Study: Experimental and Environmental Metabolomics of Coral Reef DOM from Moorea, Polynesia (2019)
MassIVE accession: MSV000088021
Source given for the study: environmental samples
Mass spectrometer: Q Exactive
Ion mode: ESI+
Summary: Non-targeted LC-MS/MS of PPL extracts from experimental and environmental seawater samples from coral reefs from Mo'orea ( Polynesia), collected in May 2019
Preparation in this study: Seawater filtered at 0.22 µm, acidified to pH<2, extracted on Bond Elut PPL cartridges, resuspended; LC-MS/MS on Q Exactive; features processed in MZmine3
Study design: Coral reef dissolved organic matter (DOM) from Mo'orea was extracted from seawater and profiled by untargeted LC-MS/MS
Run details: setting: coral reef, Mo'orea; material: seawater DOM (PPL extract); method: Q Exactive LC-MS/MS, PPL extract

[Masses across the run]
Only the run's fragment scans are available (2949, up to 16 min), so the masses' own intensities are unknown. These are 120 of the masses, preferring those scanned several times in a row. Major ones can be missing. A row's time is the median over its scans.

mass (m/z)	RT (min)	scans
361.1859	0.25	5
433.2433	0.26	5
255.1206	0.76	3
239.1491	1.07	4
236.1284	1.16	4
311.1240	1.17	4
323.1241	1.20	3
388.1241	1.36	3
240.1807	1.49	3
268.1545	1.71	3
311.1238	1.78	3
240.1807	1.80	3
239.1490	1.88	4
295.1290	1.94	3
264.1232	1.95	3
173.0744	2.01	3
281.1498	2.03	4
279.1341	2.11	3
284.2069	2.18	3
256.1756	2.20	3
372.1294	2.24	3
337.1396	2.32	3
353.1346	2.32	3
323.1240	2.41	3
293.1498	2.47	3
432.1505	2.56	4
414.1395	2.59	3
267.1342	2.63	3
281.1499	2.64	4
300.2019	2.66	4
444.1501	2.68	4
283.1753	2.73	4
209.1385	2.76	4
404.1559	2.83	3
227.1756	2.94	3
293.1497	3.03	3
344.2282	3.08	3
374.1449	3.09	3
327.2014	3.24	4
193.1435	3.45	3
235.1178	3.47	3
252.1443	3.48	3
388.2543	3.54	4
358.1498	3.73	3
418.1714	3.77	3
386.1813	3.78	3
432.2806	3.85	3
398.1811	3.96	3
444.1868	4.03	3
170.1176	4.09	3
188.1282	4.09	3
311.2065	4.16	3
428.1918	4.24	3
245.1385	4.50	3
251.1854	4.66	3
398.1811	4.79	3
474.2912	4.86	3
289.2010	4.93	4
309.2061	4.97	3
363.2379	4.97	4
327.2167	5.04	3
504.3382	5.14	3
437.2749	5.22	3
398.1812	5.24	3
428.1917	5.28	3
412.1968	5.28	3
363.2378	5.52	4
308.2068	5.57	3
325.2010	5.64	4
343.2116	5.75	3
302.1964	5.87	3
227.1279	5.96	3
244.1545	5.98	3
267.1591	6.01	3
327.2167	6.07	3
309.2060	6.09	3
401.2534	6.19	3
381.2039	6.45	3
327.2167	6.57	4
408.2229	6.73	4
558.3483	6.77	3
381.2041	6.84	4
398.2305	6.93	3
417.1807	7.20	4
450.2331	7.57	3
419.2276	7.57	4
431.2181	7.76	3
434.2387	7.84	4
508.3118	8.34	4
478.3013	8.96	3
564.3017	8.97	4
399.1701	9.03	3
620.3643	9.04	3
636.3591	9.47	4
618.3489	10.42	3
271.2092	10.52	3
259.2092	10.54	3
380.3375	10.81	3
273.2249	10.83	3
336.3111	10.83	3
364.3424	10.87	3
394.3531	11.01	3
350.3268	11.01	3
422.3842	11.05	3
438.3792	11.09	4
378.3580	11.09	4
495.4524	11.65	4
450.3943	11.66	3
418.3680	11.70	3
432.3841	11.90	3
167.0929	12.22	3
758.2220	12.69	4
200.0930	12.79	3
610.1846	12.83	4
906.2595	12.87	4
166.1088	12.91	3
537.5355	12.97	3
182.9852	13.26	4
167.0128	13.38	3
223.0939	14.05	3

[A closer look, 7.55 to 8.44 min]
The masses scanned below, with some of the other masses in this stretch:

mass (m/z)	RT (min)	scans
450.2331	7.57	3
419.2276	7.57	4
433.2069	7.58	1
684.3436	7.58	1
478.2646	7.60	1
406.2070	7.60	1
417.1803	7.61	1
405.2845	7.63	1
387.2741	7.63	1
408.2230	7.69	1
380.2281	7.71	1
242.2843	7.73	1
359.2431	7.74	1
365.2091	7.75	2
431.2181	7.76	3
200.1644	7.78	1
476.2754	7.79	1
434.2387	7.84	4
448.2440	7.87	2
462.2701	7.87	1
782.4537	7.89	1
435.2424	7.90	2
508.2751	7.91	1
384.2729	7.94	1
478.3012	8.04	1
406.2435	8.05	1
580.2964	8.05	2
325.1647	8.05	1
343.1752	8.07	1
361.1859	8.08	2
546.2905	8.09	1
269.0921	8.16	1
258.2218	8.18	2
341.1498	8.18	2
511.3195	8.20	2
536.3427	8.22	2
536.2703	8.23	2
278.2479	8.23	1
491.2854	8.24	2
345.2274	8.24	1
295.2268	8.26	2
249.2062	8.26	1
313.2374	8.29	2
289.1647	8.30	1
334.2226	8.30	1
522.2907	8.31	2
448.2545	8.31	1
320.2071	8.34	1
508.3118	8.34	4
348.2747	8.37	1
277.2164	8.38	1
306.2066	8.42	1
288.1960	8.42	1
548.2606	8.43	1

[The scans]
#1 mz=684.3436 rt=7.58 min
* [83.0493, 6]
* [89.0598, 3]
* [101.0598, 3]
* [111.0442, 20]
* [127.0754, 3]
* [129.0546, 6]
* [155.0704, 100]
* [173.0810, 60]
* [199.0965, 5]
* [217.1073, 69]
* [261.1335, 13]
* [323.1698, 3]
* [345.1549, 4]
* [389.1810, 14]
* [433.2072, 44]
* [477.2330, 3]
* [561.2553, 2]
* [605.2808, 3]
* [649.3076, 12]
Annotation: Likely formula C30H50O16 ([M+NH4]+, ion C30H54NO16+). (p = 0.96).
Fragment ions: m/z 83.0493 C5H7O+ | m/z 111.0442 C6H7O2+ | m/z 155.0704 C8H11O3+ | m/z 173.0810 C8H13O4+ | m/z 199.0965 C10H15O4+ | m/z 217.1073 C10H17O5+ | m/z 261.1335 C12H21O6+ | m/z 389.1810 C18H29O9+ | m/z 433.2072 C20H33O10+ | m/z 649.3076 C30H49O15+

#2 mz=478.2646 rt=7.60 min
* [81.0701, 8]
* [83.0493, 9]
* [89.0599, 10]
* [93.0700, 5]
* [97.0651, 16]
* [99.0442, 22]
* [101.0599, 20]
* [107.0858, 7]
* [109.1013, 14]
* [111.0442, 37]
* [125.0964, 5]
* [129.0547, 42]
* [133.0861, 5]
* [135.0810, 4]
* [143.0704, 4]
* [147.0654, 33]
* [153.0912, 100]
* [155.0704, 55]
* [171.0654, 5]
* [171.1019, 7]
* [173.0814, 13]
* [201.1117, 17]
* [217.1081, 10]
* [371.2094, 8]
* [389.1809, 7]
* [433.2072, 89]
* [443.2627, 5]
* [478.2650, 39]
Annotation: Likely formula C22H36O10 ([M+NH4]+, ion C22H40NO10+). A better scan would help confirm this. (p = 0.78).
Fragment ions: m/z 81.0701 C6H9+ | m/z 83.0493 C5H7O+ | m/z 89.0599 C4H9O2+ | m/z 93.0700 C7H9+ | m/z 97.0651 C6H9O+ | m/z 99.0442 C5H7O2+ | m/z 101.0599 C5H9O2+ | m/z 107.0858 C8H11+ | m/z 109.1013 C8H13+ | m/z 111.0442 C6H7O2+ | m/z 125.0964 C8H13O+ | m/z 133.0861 C6H13O3+ | m/z 147.0654 C6H11O4+ | m/z 153.0912 C9H13O2+ | m/z 155.0704 C8H11O3+ | m/z 171.0654 C8H11O4+ | m/z 171.1019 C9H15O3+ | m/z 173.0814 C8H13O4+ | m/z 201.1117 C10H17O4+ | m/z 217.1081 C10H17O5+ | m/z 389.1809 C18H29O9+ | m/z 433.2072 C20H33O10+ | m/z 478.2650 C22H40NO10+ precursor

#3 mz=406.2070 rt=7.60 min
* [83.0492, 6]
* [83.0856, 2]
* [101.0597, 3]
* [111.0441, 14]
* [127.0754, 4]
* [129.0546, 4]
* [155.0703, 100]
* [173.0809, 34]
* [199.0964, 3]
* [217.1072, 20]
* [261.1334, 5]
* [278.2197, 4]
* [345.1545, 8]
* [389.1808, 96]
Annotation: Tentatively 1,4,7,14,17-pentaoxacyclotricosane-8,13,18,23-tetrone, O=C1CCCCC(=O)OCCOC(=O)CCCCC(=O)OCCOCCO1 (C18H28O9, [M+NH4]+). (p = 0.64).
Fragment ions: m/z 83.0492 C5H7O+ | m/z 111.0441 C6H7O2+ | m/z 155.0703 C8H11O3+ | m/z 173.0809 C8H13O4+ | m/z 217.1072 C10H17O5+ | m/z 261.1334 C12H21O6+ | m/z 345.1545 C16H25O8+ | m/z 389.1808 C18H29O9+
Possible structures for C18H28O9 [M+NH4]+ (probability): 1,4,7,14,17-pentaoxacyclotricosane-8,13,18,23-tetrone, O=C1CCCCC(=O)OCCOC(=O)CCCCC(=O)OCCOCCO1, p=0.64 | something else, p=0.36

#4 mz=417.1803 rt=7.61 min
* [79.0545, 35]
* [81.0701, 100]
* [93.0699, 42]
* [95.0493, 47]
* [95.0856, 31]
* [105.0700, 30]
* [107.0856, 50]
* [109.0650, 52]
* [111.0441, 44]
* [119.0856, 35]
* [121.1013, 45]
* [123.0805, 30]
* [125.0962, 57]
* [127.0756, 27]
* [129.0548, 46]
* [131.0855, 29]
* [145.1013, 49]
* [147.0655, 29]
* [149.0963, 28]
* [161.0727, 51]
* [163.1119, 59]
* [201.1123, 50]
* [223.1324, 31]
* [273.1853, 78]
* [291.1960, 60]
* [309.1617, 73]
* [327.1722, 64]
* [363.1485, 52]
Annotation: Tentative formulas, best first: C21H31NaO5P+, score 0.09. Neutral losses: 3 H2O to 363.1485. By mass alone: 163.1119 C11H15O+, 149.0963 C10H13O+, 147.0655 C6H11O4+, 145.1013 C11H13+, 131.0855 C10H11+, 127.0756 C7H11O2+, 125.0962 C8H13O+, 123.0805 C8H11O+, 121.1013 C9H13+, 119.0856 C9H11+, 111.0441 C6H7O2+, 109.0650 C7H9O+, 107.0856 C8H11+, 105.0700 C8H9+, 95.0856 C7H11+, 95.0493 C6H7O+, 93.0699 C7H9+, 81.0701 C6H9+, 79.0545 C6H7+.

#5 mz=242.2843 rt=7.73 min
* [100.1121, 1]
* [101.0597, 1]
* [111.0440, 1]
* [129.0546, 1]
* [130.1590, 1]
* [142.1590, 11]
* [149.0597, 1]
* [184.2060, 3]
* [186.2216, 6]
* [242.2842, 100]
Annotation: [M]+ of C16H36N: Tetrabutylammonium, CCCC[N+](CCCC)(CCCC)CCCC. (p = 0.95). Likely class: Organonitrogen compounds.
Fragment ions: m/z 100.1121 C6H14N+ | m/z 130.1590 C8H20N+ | m/z 142.1590 C9H20N+ | m/z 184.2060 C12H26N+ | m/z 186.2216 C12H28N+ | m/z 242.2842 C16H36N+ precursor
Possible structures for C16H36N [M]+ (probability): Tetrabutylammonium, CCCC[N+](CCCC)(CCCC)CCCC, p=0.95 | something else, p=0.05

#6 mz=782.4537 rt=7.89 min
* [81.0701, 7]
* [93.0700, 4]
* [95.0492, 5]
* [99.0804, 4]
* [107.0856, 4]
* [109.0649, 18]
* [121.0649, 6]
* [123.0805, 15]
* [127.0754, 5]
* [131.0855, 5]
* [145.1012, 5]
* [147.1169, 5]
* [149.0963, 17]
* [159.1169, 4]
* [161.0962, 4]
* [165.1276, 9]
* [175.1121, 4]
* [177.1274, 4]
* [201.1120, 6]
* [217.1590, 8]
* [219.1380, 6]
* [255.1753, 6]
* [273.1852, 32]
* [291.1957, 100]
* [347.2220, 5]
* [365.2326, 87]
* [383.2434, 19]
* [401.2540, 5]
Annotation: By mass alone: 165.1276 C11H17O+, 149.0963 C10H13O+, 147.1169 C11H15+, 145.1012 C11H13+, 131.0855 C10H11+, 127.0754 C7H11O2+, 123.0805 C8H11O+, 121.0649 C8H9O+, 109.0649 C7H9O+, 95.0492 C6H7O+, 81.0701 C6H9+.

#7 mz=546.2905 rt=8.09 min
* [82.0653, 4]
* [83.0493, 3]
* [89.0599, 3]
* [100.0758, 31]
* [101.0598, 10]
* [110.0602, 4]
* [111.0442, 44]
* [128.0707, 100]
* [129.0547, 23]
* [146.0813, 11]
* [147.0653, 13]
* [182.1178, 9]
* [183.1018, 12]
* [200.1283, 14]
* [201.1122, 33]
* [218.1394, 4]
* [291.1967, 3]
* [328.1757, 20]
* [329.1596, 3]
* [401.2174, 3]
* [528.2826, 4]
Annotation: Best ion formula, uncertain: C26H44NO11+. (p = 0.88).
Fragment ions: m/z 100.0758 C5H10NO+ | m/z 101.0598 C5H9O2+ | m/z 110.0602 C6H8NO+ | m/z 111.0442 C6H7O2+ | m/z 128.0707 C6H10NO2+ | m/z 146.0813 C6H12NO3+ | m/z 147.0653 C6H11O4+ | m/z 182.1178 C10H16NO2+ | m/z 183.1018 C10H15O3+ | m/z 200.1283 C10H18NO3+ | m/z 201.1122 C10H17O4+ | m/z 328.1757 C16H26NO6+

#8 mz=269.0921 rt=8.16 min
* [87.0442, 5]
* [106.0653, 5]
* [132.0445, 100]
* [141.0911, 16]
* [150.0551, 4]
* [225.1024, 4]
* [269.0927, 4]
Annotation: Best ion formula, uncertain: C15H13N2O3+. (p = 0.78).
Fragment ions: m/z 87.0442 C4H7O2+ | m/z 106.0653 C7H8N+ | m/z 132.0445 C8H6NO+ | m/z 150.0551 C8H8NO2+ | m/z 269.0927 C15H13N2O3+ precursor

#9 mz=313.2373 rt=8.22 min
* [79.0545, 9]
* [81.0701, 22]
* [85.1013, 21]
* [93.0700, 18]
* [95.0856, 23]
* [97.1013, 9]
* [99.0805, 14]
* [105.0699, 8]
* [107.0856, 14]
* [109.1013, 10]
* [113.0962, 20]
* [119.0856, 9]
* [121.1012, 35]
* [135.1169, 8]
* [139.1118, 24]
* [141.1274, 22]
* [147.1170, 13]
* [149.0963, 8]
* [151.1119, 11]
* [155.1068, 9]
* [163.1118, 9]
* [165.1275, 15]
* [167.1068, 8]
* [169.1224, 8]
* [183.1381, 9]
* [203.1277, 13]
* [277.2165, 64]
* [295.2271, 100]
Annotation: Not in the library, but it fragments like FA 18:2;O offset by +15.9949 = +O. Ion C18H33O4+, neutral C18H32O4. Treat the relationship as a lead only.
Fragment ions: m/z 79.0545 C6H7+ | m/z 81.0701 C6H9+ | m/z 93.0700 C7H9+ | m/z 95.0856 C7H11+ | m/z 97.1013 C7H13+ | m/z 99.0805 C6H11O+ | m/z 105.0699 C8H9+ | m/z 107.0856 C8H11+ | m/z 109.1013 C8H13+ | m/z 113.0962 C7H13O+ | m/z 119.0856 C9H11+ | m/z 121.1012 C9H13+ | m/z 135.1169 C10H15+ | m/z 139.1118 C9H15O+ | m/z 147.1170 C11H15+ | m/z 149.0963 C10H13O+ | m/z 151.1119 C10H15O+ | m/z 155.1068 C9H15O2+ | m/z 163.1118 C11H15O+ | m/z 165.1275 C11H17O+ | m/z 167.1068 C10H15O2+ | m/z 169.1224 C10H17O2+ | m/z 183.1381 C11H19O2+ | m/z 277.2165 C18H29O2+ | m/z 295.2271 C18H31O3+

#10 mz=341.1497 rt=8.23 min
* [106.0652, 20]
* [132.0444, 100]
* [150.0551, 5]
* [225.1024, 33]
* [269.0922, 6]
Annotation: Ion formula C19H21N2O4+; adduct and structure open. (p = 0.99).
Fragment ions: m/z 106.0652 C7H8N+ | m/z 132.0444 C8H6NO+ | m/z 150.0551 C8H8NO2+ | m/z 225.1024 C14H13N2O+ | m/z 269.0922 C15H13N2O3+

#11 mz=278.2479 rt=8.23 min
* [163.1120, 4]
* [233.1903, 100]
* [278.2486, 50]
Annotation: Ion formula C18H32NO+; adduct and structure open. (p = 1.00).
Fragment ions: m/z 163.1120 C11H15O+ | m/z 233.1903 C16H25O+ | m/z 278.2486 C18H32NO+ precursor

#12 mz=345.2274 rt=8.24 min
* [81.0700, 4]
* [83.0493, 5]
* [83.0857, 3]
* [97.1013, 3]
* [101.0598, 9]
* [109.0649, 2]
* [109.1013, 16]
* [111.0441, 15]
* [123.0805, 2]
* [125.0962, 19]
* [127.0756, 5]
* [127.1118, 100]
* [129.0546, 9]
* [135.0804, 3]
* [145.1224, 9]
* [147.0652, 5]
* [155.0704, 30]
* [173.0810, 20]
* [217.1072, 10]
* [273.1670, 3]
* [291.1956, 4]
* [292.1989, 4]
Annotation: Best ion formula, uncertain: C18H33O6+. (p = 0.84).
Fragment ions: m/z 81.0700 C6H9+ | m/z 83.0493 C5H7O+ | m/z 101.0598 C5H9O2+ | m/z 109.1013 C8H13+ | m/z 111.0441 C6H7O2+ | m/z 125.0962 C8H13O+ | m/z 127.0756 C7H11O2+ | m/z 127.1118 C8H15O+ | m/z 145.1224 C8H17O2+ | m/z 147.0652 C6H11O4+ | m/z 155.0704 C8H11O3+ | m/z 173.0810 C8H13O4+ | m/z 217.1072 C10H17O5+ | m/z 291.1956 C18H27O3+

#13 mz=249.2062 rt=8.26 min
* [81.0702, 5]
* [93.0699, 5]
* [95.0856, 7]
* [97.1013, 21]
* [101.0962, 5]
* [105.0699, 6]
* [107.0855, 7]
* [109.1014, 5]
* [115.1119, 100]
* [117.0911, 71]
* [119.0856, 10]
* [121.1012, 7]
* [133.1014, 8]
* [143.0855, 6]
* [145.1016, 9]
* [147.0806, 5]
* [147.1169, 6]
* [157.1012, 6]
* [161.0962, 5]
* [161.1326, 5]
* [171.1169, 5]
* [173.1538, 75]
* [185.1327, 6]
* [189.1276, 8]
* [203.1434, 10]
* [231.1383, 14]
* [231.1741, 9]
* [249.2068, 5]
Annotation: Likely formula C13H28O4 ([M+H]+, ion C13H29O4+). (p = 0.99).
Fragment ions: m/z 81.0702 C6H9+ | m/z 93.0699 C7H9+ | m/z 95.0856 C7H11+ | m/z 97.1013 C7H13+ | m/z 101.0962 C6H13O+ | m/z 105.0699 C8H9+ | m/z 107.0855 C8H11+ | m/z 109.1014 C8H13+ | m/z 115.1119 C7H15O+ | m/z 117.0911 C6H13O2+ | m/z 119.0856 C9H11+ | m/z 121.1012 C9H13+ | m/z 133.1014 C10H13+ | m/z 147.1169 C11H15+ | m/z 161.1326 C12H17+ | m/z 173.1538 C10H21O2+ | m/z 249.2068 C13H29O4+ precursor

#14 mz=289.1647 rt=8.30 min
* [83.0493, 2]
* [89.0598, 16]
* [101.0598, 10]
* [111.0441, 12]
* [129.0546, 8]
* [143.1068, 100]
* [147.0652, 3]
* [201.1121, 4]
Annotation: Likely formula C14H24O6 ([M+H]+, ion C14H25O6+). (p = 0.91).
Fragment ions: m/z 89.0598 C4H9O2+ | m/z 101.0598 C5H9O2+ | m/z 111.0441 C6H7O2+ | m/z 143.1068 C8H15O2+

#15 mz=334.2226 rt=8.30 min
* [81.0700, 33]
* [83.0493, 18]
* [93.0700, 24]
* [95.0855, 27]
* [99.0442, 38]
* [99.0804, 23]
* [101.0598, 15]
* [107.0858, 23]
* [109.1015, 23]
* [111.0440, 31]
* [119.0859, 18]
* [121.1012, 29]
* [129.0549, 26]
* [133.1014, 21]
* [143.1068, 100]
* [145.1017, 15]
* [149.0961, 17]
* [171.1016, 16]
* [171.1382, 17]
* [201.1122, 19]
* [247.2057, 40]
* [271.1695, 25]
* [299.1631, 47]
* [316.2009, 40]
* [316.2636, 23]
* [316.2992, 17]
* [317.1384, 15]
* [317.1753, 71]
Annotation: By mass alone: 171.1382 C10H19O2+, 171.1016 C9H15O3+, 143.1068 C8H15O2+, 133.1014 C10H13+, 121.1012 C9H13+, 119.0859 C9H11+, 111.0440 C6H7O2+, 109.1015 C8H13+, 107.0858 C8H11+, 101.0598 C5H9O2+, 99.0804 C6H11O+, 99.0442 C5H7O2+, 95.0855 C7H11+, 93.0700 C7H9+, 83.0493 C5H7O+, 81.0700 C6H9+.

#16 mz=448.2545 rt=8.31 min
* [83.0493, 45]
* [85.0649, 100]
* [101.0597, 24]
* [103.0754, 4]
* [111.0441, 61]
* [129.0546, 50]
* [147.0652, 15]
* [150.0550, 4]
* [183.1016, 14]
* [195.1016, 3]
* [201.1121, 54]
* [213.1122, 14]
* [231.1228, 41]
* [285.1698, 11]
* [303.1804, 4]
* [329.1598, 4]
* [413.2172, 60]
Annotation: Likely formula C21H34O9 ([M+NH4]+, ion C21H38NO9+). (p = 0.96).
Fragment ions: m/z 83.0493 C5H7O+ | m/z 85.0649 C5H9O+ | m/z 101.0597 C5H9O2+ | m/z 111.0441 C6H7O2+ | m/z 147.0652 C6H11O4+ | m/z 183.1016 C10H15O3+ | m/z 201.1121 C10H17O4+ | m/z 213.1122 C11H17O4+ | m/z 231.1228 C11H19O5+ | m/z 285.1698 C15H25O5+ | m/z 303.1804 C15H27O6+ | m/z 413.2172 C21H33O8+

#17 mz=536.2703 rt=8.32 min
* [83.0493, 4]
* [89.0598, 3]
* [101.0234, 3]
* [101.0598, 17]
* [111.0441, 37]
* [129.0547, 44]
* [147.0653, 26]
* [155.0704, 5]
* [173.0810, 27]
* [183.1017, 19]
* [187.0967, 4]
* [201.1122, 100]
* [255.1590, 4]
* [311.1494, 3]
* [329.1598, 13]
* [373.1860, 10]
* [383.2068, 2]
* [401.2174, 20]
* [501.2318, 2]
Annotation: Likely formula C24H38O12 ([M+NH4]+, ion C24H42NO12+). (p = 1.00).
Fragment ions: m/z 83.0493 C5H7O+ | m/z 101.0598 C5H9O2+ | m/z 111.0441 C6H7O2+ | m/z 147.0653 C6H11O4+ | m/z 155.0704 C8H11O3+ | m/z 173.0810 C8H13O4+ | m/z 183.1017 C10H15O3+ | m/z 201.1122 C10H17O4+ | m/z 329.1598 C16H25O7+ | m/z 373.1860 C18H29O8+ | m/z 401.2174 C20H33O8+

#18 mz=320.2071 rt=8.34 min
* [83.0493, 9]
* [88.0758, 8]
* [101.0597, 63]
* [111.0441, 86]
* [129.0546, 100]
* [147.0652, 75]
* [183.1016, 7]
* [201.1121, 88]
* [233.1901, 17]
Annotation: Ion formula C15H30NO6+; adduct and structure open. (p = 0.97).
Fragment ions: m/z 83.0493 C5H7O+ | m/z 101.0597 C5H9O2+ | m/z 111.0441 C6H7O2+ | m/z 147.0652 C6H11O4+ | m/z 201.1121 C10H17O4+

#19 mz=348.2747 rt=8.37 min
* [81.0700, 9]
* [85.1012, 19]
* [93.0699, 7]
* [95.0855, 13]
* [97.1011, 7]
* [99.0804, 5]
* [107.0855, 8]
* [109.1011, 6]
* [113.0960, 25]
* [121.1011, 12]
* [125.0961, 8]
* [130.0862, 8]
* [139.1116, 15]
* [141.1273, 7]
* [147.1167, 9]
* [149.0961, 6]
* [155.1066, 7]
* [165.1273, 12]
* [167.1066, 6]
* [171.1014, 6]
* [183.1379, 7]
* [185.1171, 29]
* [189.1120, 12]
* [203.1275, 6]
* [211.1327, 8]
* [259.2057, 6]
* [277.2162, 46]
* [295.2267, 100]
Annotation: A weak lead: FA 18:1;O3, C18H34O5, [M+NH4]+. (p = 0.58).
Fragment ions: m/z 81.0700 C6H9+ | m/z 85.1012 C6H13+ | m/z 93.0699 C7H9+ | m/z 95.0855 C7H11+ | m/z 97.1011 C7H13+ | m/z 99.0804 C6H11O+ | m/z 107.0855 C8H11+ | m/z 109.1011 C8H13+ | m/z 113.0960 C7H13O+ | m/z 121.1011 C9H13+ | m/z 125.0961 C8H13O+ | m/z 139.1116 C9H15O+ | m/z 141.1273 C9H17O+ | m/z 147.1167 C11H15+ | m/z 149.0961 C10H13O+ | m/z 155.1066 C9H15O2+ | m/z 165.1273 C11H17O+ | m/z 167.1066 C10H15O2+ | m/z 171.1014 C9H15O3+ | m/z 183.1379 C11H19O2+ | m/z 185.1171 C10H17O3+ | m/z 189.1120 C9H17O4+ | m/z 203.1275 C10H19O4+ | m/z 259.2057 C18H27O+ | m/z 277.2162 C18H29O2+ | m/z 295.2267 C18H31O3+

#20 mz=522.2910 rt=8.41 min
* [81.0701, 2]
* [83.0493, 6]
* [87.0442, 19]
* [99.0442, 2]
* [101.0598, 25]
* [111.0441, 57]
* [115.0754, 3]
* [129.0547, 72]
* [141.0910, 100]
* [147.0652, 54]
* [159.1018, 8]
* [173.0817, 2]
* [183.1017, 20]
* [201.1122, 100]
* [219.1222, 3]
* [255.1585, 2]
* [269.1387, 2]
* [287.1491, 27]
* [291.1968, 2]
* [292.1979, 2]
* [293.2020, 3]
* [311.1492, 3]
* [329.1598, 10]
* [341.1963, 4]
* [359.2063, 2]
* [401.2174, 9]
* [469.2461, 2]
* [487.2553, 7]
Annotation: Likely formula C24H40O11 ([M+NH4]+, ion C24H44NO11+). (p = 0.84).
Fragment ions: m/z 83.0493 C5H7O+ | m/z 87.0442 C4H7O2+ | m/z 101.0598 C5H9O2+ | m/z 111.0441 C6H7O2+ | m/z 141.0910 C8H13O2+ | m/z 147.0652 C6H11O4+ | m/z 159.1018 C8H15O3+ | m/z 183.1017 C10H15O3+ | m/z 201.1122 C10H17O4+ | m/z 287.1491 C14H23O6+ | m/z 329.1598 C16H25O7+ | m/z 401.2174 C20H33O8+ | m/z 487.2553 C24H39O10+

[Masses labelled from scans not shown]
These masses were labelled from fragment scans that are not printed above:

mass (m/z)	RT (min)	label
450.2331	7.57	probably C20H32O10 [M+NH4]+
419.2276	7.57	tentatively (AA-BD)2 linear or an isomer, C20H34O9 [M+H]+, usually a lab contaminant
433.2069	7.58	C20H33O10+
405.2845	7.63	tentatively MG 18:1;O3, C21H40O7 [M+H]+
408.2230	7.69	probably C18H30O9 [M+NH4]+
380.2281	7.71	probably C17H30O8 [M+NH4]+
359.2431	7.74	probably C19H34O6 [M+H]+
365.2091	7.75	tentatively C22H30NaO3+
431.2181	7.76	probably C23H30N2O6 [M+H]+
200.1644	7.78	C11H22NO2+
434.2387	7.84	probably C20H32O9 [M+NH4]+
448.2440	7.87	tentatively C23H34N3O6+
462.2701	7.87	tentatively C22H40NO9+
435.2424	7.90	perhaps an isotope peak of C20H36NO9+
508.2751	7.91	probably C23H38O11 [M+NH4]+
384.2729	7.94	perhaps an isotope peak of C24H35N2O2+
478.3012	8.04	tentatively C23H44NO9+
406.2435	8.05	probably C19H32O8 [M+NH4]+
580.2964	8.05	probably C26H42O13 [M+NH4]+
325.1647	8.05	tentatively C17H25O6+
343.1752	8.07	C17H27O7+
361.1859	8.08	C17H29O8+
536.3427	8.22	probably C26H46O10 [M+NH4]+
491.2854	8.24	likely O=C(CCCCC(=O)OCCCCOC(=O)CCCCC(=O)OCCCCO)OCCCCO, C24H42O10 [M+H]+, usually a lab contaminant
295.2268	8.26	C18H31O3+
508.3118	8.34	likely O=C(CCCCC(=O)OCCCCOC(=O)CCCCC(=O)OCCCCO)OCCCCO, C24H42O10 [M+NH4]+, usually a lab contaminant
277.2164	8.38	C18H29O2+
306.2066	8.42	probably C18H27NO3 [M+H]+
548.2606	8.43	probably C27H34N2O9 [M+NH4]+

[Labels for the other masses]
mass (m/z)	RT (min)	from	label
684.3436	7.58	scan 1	probably C30H50O16 [M+NH4]+
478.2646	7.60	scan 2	probably C22H36O10 [M+NH4]+
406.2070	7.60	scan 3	tentatively 1,4,7,14,17-pentaoxacyclotricosane-8,13,18,23-tetrone, C18H28O9 [M+NH4]+, usually a lab contaminant
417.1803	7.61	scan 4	unlabelled
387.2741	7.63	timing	probably [M+H-H2O]+ of the molecule that gives 405.2845 (tentatively MG 18:1;O3)
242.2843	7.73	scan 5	Tetrabutylammonium, C16H36N [M]+, usually a lab contaminant
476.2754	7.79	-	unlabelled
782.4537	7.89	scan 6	unlabelled
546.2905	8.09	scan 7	tentatively C26H44NO11+
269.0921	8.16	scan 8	tentatively C15H13N2O3+
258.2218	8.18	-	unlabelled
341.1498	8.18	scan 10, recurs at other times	C19H21N2O4+ (perhaps background, or a peak's tail)
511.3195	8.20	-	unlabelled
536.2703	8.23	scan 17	probably C24H38O12 [M+NH4]+
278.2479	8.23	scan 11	C18H32NO+
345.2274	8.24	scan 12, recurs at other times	tentatively C18H33O6+ (perhaps background, or a peak's tail)
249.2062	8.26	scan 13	probably C13H28O4 [M+H]+
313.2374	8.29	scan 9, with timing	probably [M+H-H2O]+ of the molecule that gives 348.2747 (tentatively FA 18:1;O3)
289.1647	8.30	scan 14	probably C14H24O6 [M+H]+
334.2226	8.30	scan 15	unlabelled
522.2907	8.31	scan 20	probably C24H40O11 [M+NH4]+
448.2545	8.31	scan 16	probably C21H34O9 [M+NH4]+
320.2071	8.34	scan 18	C15H30NO6+
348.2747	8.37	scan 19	tentatively FA 18:1;O3, C18H34O5 [M+NH4]+
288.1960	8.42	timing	probably [M+H-H2O]+ of the molecule that gives 306.2066 (C18H27NO3)

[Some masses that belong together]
- At 7.63 min, 2 masses probably come from one molecule, tentatively MG 18:1;O3 (C21H40O7): 405.2845 [M+H]+ and 387.2741 [M+H-H2O]+.
- At 8.37 min, 2 masses probably come from one molecule, tentatively FA 18:1;O3 (C18H34O5): 348.2747 [M+NH4]+ and 313.2374 [M+H-H2O]+.
- At 8.42 min, 2 masses probably come from one molecule, C18H27NO3: 306.2066 [M+H]+ and 288.1960 [M+H-H2O]+.